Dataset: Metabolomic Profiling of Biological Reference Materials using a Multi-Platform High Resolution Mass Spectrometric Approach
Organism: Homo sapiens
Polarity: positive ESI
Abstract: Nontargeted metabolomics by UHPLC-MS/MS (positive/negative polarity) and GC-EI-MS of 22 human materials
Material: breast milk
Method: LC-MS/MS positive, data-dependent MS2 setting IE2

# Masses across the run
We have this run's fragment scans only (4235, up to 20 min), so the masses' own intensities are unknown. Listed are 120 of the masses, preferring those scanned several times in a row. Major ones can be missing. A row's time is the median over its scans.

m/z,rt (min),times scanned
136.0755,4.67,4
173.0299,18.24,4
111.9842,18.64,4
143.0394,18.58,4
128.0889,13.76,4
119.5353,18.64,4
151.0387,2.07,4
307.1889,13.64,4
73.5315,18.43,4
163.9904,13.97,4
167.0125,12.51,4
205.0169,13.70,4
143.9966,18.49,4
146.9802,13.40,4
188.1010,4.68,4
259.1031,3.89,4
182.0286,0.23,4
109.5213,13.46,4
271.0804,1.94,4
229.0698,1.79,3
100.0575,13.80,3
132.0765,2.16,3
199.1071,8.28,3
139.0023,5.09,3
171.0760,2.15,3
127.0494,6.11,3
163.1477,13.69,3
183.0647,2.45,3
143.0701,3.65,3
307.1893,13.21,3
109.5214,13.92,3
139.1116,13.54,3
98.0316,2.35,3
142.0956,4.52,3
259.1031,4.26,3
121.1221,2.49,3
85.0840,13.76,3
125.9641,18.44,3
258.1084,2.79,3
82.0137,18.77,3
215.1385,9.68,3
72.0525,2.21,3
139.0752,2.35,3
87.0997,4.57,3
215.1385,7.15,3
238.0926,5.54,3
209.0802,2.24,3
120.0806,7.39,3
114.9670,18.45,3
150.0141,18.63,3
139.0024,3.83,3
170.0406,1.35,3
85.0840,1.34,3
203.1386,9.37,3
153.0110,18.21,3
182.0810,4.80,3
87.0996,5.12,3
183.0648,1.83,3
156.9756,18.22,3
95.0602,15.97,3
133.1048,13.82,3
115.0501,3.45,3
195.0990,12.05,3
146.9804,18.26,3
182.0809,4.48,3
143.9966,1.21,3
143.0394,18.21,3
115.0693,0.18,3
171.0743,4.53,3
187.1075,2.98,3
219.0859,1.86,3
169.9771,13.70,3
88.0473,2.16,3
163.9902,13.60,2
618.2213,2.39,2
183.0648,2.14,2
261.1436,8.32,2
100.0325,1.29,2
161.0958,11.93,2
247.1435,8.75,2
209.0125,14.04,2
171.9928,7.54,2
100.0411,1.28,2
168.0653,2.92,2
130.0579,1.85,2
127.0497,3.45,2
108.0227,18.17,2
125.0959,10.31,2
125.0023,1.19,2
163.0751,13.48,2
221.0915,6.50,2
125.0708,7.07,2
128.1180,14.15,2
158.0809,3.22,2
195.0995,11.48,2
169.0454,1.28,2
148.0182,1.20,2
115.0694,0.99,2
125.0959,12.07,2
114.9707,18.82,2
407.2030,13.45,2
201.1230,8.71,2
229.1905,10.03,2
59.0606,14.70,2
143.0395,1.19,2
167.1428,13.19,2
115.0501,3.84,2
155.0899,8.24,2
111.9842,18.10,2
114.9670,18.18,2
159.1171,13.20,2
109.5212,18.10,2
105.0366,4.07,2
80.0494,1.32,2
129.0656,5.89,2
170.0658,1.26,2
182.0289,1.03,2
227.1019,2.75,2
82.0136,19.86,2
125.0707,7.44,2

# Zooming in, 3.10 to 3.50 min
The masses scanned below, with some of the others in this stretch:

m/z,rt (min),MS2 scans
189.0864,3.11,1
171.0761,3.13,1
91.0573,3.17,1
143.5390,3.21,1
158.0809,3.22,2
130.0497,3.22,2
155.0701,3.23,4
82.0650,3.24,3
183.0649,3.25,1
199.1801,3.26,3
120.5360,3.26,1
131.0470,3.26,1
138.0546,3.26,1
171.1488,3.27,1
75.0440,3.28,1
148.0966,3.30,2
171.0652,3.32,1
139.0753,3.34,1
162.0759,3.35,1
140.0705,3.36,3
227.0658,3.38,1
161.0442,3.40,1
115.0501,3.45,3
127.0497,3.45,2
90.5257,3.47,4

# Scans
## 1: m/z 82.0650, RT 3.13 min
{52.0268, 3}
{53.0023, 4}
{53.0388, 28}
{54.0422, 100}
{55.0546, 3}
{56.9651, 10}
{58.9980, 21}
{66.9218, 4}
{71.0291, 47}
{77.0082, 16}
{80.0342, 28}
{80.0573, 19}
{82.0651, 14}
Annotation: Ion formula probably C5H8N+. Some main peaks are unassigned, so the spectrum may be mixed.

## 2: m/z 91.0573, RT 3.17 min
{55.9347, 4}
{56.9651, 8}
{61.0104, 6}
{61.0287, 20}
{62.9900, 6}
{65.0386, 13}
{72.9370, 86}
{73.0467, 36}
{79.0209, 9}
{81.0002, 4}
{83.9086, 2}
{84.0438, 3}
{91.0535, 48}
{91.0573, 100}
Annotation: Losses from the precursor: H2O to 73.0467. No confident formula. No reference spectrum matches.

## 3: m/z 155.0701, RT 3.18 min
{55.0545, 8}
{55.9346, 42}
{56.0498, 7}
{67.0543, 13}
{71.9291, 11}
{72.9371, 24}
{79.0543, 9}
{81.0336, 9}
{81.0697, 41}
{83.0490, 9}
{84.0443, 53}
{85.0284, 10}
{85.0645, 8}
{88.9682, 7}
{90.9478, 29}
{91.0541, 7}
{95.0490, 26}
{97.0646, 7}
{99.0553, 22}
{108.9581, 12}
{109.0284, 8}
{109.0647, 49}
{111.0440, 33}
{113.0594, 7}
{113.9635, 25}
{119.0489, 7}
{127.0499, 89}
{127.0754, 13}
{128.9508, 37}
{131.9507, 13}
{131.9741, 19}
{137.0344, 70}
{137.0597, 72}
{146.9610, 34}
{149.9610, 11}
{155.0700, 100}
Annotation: Ion formula probably C8H11O3+. Some main peaks are unassigned, so the spectrum may be mixed.

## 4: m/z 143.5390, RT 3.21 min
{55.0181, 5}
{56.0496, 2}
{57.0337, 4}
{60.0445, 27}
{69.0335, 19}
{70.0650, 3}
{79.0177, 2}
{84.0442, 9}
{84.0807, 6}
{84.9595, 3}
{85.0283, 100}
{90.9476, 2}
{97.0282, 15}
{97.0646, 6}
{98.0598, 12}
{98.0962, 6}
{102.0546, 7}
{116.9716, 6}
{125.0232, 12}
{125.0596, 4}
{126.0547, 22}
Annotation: No confident formula. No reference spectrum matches.

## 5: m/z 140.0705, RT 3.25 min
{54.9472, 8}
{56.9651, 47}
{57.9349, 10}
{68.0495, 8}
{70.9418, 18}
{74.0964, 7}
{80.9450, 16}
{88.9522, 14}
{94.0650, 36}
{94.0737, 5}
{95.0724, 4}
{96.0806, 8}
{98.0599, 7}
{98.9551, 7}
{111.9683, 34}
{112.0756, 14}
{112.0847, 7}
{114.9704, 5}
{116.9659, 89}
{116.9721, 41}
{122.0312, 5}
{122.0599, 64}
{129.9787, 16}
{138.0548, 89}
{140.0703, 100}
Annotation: Ion formula C7H10NO2+; adduct and structure open.

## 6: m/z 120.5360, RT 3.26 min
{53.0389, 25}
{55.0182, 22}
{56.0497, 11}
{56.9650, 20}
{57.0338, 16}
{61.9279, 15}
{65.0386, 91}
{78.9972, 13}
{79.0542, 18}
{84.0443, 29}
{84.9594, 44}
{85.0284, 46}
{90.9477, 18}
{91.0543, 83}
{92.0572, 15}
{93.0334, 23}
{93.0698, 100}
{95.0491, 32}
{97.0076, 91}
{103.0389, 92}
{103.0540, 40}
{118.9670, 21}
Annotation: No confident formula. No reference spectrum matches.

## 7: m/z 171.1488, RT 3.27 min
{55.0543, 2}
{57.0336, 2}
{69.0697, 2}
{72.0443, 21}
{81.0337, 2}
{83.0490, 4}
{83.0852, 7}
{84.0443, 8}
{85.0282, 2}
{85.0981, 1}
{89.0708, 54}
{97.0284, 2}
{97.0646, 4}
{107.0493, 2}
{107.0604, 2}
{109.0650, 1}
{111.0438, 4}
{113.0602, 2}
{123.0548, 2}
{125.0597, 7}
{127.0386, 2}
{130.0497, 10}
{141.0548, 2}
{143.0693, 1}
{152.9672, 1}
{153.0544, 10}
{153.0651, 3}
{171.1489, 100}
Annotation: Likely formula C9H18N2O ([M+H]+, ion C9H19N2O+). (p = 0.89).
Peak assignments: 55.0543: C4H7+; 72.0443: C3H6NO+ (C6H13N lost); 83.0490: C5H7O+ (C4H12N2 lost); 83.0852: C6H11+ (C3H8N2O lost); 84.0443: C4H6NO+ (C5H13N lost); 89.0708: C3H9N2O+ (C6H10 lost); 97.0646: C6H9O+ (C3H10N2 lost); 171.1489: precursor

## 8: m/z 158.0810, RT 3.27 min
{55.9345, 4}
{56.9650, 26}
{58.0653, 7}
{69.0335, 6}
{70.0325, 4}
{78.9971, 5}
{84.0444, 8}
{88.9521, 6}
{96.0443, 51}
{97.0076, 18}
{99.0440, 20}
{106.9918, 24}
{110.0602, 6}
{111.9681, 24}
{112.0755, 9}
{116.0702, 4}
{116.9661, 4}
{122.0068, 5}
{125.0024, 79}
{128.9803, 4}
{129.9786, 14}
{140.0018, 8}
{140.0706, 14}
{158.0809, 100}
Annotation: Likely formula C7H11NO3 ([M+H]+, ion C7H12NO3+).

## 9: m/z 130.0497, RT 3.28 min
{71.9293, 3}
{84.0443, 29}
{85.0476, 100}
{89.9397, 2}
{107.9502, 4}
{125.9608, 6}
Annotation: Ion formula C5H8NO3+; adduct and structure open. Some main peaks are unassigned, so the spectrum may be mixed.

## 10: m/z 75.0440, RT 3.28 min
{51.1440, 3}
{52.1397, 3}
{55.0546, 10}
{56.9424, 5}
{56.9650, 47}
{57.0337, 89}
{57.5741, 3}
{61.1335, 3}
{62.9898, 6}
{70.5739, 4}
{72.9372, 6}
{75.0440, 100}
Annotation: Likely formula C3H6O2 ([M+H]+, ion C3H7O2+). (p = 0.95).
Chance of each structure: propionate, CCC(=O)O as [M+H]+, p=0.15; Reuterin, O=CCCO as [M+H]+, p=0.13; Hydroxyacetone, CC(=O)CO as [M+H]+, p=0.11; Glycerol, OCC(O)CO as [M+H-H2O]+, p=0.05; something else, p=0.56
Peak assignments: 57.0337: C3H5O+ (H2O lost); 75.0440: precursor

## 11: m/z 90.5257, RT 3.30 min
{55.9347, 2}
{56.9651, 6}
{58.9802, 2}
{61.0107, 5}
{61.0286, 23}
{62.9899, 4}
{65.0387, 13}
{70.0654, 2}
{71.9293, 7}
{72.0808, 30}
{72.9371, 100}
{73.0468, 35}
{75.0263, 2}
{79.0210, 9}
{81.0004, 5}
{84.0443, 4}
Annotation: No confident formula. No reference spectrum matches.

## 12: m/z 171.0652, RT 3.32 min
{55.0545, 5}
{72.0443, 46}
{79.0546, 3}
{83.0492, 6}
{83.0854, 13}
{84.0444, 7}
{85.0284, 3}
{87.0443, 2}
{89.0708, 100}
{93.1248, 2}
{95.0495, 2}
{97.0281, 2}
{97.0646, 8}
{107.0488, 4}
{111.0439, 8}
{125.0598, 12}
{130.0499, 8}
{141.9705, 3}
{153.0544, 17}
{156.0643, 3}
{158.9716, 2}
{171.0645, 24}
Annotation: Likely formula C8H10O4 ([M+H]+, ion C8H11O4+).

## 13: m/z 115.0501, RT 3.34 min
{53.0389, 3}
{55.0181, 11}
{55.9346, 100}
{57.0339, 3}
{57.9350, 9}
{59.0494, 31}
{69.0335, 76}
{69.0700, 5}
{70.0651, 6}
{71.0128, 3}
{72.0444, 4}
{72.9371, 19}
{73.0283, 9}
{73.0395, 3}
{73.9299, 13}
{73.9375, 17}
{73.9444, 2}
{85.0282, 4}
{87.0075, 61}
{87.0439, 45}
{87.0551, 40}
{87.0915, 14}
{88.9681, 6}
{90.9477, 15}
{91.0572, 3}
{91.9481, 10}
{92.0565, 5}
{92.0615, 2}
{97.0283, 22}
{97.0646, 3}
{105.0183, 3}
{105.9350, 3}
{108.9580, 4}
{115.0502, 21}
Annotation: Likely formula C4H6N2O2 ([M+H]+, ion C4H7N2O2+).

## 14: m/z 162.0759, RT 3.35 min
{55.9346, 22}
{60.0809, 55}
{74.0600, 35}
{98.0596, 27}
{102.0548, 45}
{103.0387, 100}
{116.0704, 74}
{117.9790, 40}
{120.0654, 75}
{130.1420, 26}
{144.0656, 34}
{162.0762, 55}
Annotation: Likely formula C6H11NO4 ([M+H]+, ion C6H12NO4+). (p = 0.92).
Peak assignments: 60.0809: C3H10N+; 74.0600: C3H8NO+ (C3H4O3 lost); 98.0596: C5H8NO+ (CH2O2 + H2O lost); 102.0548: C4H8NO2+ (C2H4O2 lost); 103.0387: C4H7O3+ (C2H5NO lost); 116.0704: C5H10NO2+ (CH2O2 lost); 120.0654: C4H10NO3+ (C2H2O lost); 144.0656: C6H10NO3+ (H2O lost); 162.0762: precursor

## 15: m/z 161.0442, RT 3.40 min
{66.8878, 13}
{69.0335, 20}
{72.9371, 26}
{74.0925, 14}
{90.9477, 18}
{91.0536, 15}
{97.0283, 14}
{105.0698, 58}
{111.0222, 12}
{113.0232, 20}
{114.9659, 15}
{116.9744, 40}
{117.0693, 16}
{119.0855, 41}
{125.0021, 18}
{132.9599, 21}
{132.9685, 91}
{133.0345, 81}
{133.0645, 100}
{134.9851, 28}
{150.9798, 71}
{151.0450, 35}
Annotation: Ion formula probably C6H9O5+. Some main peaks are unassigned, so the spectrum may be mixed.

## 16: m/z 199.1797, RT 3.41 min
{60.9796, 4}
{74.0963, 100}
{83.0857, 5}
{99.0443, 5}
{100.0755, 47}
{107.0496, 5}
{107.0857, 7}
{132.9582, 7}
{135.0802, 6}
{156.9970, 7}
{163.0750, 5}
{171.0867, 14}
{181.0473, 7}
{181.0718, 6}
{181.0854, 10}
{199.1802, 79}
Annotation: Likely formula C11H22N2O ([M+H]+, ion C11H23N2O+). This scan alone may not settle the call. (p = 0.89).
Chance of each structure for C11H22N2O [M+H]+: 3-cyclohexyl-1,1-diethylurea, CCN(CC)C(=O)NC1CCCCC1, p=0.38; 3-(cyclopentylmethyl)-1,1-diethylurea, CCN(CC)C(=O)NCC1CCCC1, p=0.06; something else, p=0.56
Peak assignments: 74.0963: C4H12N+; 83.0857: C6H11+; 100.0755: C5H10NO+ (C6H13N lost); 107.0496: C7H7O+; 107.0857: C8H11+; 199.1802: precursor

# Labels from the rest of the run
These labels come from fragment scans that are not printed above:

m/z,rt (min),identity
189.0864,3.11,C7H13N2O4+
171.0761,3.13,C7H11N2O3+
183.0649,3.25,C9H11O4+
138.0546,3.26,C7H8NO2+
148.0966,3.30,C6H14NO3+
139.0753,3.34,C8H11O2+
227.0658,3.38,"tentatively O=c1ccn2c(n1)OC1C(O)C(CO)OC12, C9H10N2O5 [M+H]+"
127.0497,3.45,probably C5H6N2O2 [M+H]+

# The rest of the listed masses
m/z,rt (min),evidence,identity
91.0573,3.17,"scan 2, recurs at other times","unknown (perhaps background, or a peak's tail)"
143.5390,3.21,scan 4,unknown
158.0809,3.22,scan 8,probably C7H11NO3 [M+H]+
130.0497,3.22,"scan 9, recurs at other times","probably C5H8NO3+ (the spectrum may be mixed) (perhaps background, or a peak's tail)"
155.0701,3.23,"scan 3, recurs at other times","tentatively C8H11O3+ (the spectrum may be mixed) (perhaps background, or a peak's tail)"
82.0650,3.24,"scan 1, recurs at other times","tentatively C5H8N+ (the spectrum may be mixed) (perhaps background, or a peak's tail)"
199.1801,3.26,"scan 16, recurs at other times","probably C11H22N2O [M+H]+ (perhaps background, or a peak's tail)"
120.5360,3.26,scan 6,unknown
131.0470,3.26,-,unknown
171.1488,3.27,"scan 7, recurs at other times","probably C9H18N2O [M+H]+ (perhaps background, or a peak's tail)"
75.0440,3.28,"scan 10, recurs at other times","probably C3H6O2 [M+H]+ (perhaps background, or a peak's tail)"
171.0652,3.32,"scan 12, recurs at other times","probably C8H10O4 [M+H]+ (perhaps background, or a peak's tail)"
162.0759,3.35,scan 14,probably C6H11NO4 [M+H]+
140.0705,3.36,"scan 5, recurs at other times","probably C7H10NO2+ (perhaps background, or a peak's tail)"
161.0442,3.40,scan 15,tentatively C6H9O5+ (the spectrum may be mixed)
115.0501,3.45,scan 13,probably C4H6N2O2 [M+H]+
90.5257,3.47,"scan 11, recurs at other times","unknown (perhaps background, or a peak's tail)"